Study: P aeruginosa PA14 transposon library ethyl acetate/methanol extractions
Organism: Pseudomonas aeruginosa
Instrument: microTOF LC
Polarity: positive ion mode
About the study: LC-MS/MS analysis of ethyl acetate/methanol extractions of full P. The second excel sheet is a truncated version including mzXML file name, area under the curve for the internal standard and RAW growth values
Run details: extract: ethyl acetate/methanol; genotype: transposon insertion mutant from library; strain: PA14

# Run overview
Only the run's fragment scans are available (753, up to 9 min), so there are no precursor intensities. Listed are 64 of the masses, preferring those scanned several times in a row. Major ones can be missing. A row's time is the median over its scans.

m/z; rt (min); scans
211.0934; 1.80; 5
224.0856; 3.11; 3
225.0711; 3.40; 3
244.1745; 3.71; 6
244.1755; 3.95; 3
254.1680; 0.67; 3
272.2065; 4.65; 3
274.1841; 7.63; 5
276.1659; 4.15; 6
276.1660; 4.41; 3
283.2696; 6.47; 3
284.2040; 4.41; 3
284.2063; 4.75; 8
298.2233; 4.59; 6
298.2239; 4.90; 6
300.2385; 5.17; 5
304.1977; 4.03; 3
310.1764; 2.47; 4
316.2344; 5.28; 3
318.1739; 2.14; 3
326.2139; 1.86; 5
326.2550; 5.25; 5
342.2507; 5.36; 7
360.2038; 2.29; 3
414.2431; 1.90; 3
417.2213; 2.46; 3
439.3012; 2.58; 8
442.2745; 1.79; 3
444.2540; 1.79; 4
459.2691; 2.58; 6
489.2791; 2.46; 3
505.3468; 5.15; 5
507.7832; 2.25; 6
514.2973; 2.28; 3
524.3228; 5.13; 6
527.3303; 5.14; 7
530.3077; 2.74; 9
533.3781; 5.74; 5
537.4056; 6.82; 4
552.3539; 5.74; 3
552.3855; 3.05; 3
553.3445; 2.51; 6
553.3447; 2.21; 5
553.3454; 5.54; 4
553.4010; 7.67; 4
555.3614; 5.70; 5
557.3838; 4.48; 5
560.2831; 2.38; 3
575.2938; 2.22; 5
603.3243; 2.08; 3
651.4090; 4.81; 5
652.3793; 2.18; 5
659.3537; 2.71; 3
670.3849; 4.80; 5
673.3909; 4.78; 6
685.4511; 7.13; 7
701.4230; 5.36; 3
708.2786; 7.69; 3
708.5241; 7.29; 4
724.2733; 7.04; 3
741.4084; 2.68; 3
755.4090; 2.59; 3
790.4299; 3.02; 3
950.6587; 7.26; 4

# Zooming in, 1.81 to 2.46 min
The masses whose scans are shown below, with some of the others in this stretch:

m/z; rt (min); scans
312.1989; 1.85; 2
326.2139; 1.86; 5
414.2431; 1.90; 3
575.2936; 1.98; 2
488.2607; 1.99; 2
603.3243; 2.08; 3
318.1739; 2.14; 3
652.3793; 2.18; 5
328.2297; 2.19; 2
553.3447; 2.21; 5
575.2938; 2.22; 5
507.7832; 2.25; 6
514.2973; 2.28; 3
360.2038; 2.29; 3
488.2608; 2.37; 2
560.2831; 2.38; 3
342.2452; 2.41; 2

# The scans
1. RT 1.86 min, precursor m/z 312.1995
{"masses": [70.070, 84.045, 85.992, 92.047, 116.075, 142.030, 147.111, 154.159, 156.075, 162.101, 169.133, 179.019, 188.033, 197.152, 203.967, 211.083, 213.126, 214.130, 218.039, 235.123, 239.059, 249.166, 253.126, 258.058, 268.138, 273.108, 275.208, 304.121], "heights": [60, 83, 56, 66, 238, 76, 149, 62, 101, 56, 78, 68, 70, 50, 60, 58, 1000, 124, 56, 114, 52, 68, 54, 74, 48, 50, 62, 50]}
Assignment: Best ion formula, uncertain: C20H26NO2+. This scan alone may not settle the call. Estimated probability 0.56.
Peak formulas, by exact mass:
  m/z 84.045 C4H6NO+
  m/z 154.159 C10H20N+
  m/z 197.152 C12H21O2+
  m/z 213.126 C15H17O+
  m/z 249.166 C19H21+

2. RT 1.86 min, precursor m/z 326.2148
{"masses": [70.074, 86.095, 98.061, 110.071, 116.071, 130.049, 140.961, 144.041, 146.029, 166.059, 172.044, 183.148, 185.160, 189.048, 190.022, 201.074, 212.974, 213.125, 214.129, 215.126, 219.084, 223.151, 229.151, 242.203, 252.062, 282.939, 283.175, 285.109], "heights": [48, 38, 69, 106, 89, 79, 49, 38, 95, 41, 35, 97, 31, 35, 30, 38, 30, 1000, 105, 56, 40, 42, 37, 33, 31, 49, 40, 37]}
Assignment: Best ion formula, uncertain: C21H28NO2+. This scan alone may not settle the call. Estimated probability 0.76.
Peak formulas, by exact mass:
  m/z 98.061 C5H8NO+
  m/z 116.071 C5H10NO2+
  m/z 213.125 C15H17O+
  m/z 223.151 C17H19+

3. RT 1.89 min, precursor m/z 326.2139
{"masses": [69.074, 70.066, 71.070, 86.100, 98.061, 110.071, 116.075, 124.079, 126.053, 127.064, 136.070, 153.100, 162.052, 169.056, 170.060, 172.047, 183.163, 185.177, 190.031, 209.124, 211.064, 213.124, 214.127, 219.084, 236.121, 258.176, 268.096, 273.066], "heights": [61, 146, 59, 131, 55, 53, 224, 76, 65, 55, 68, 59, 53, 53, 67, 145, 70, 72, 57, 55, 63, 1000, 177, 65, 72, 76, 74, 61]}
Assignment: Best ion formula, uncertain: C21H28NO2+. This scan alone may not settle the call. Some main peaks are unassigned, so the spectrum may be mixed.

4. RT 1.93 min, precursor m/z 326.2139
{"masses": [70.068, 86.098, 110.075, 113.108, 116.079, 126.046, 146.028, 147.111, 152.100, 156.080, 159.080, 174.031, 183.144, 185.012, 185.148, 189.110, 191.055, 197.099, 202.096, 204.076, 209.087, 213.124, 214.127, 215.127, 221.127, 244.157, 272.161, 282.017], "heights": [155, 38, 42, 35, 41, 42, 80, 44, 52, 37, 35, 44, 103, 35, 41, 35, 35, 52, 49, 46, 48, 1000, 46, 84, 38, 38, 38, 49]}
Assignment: Best ion formula, uncertain: C21H28NO2+. This scan alone may not settle the call. Some main peaks are unassigned, so the spectrum may be mixed.

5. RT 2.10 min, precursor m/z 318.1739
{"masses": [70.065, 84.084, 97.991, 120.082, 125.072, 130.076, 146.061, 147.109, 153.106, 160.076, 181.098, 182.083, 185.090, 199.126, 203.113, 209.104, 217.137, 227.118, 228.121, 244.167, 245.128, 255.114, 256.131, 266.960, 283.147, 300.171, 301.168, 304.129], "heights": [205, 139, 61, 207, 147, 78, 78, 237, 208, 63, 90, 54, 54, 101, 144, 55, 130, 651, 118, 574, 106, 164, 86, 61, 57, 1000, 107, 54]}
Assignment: Best ion formula, uncertain: C18H24NO4+. This scan alone may not settle the call. Some main peaks are unassigned, so the spectrum may be mixed.

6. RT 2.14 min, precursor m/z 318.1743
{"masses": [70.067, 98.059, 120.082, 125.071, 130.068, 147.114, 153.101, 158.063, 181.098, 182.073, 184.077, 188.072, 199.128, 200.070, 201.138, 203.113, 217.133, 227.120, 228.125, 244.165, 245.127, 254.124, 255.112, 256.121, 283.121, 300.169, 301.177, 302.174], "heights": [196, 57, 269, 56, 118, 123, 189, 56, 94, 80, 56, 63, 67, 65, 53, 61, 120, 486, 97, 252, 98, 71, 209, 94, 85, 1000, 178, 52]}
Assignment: Best ion formula, uncertain: C18H24NO4+. This scan alone may not settle the call. Some main peaks are unassigned, so the spectrum may be mixed.

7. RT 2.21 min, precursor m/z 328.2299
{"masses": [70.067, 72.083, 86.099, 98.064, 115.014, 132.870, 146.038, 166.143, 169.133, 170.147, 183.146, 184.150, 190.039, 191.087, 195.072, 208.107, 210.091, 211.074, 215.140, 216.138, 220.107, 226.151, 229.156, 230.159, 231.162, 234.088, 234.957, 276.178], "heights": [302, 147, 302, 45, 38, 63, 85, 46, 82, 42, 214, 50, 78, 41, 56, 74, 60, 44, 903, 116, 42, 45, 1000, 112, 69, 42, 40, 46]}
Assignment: Best ion formula, uncertain: C21H30NO2+. This spectrum alone may not be enough to confirm it. Some main peaks are unassigned, so the spectrum may be mixed.

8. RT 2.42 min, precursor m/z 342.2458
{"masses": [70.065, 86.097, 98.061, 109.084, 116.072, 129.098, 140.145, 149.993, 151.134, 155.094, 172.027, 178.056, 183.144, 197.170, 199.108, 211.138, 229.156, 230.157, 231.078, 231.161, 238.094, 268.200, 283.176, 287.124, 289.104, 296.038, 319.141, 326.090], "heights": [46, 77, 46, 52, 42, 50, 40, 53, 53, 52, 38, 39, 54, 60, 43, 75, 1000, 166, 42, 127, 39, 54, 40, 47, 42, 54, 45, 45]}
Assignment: Best ion formula, uncertain: C22H32NO2+. This scan alone may not settle the call. Estimated probability 0.63.
Peak formulas, by exact mass:
  m/z 70.065 C4H8N+
  m/z 86.097 C5H12N+
  m/z 98.061 C5H8NO+
  m/z 116.072 C5H10NO2+
  m/z 140.145 C9H18N+
  m/z 229.156 C16H21O+

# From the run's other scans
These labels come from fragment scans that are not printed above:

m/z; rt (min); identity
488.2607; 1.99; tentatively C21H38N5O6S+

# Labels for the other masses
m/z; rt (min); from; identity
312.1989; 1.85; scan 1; tentatively C20H26NO2+
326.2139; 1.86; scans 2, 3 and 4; tentatively C21H28NO2+
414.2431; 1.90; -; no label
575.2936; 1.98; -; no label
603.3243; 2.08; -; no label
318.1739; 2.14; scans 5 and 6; tentatively C18H24NO4+ (the spectrum may be mixed)
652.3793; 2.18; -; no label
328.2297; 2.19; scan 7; tentatively C21H30NO2+ (the spectrum may be mixed)
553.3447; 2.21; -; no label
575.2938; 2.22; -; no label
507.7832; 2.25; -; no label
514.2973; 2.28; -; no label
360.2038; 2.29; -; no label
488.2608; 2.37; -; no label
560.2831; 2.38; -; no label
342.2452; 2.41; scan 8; tentatively C22H32NO2+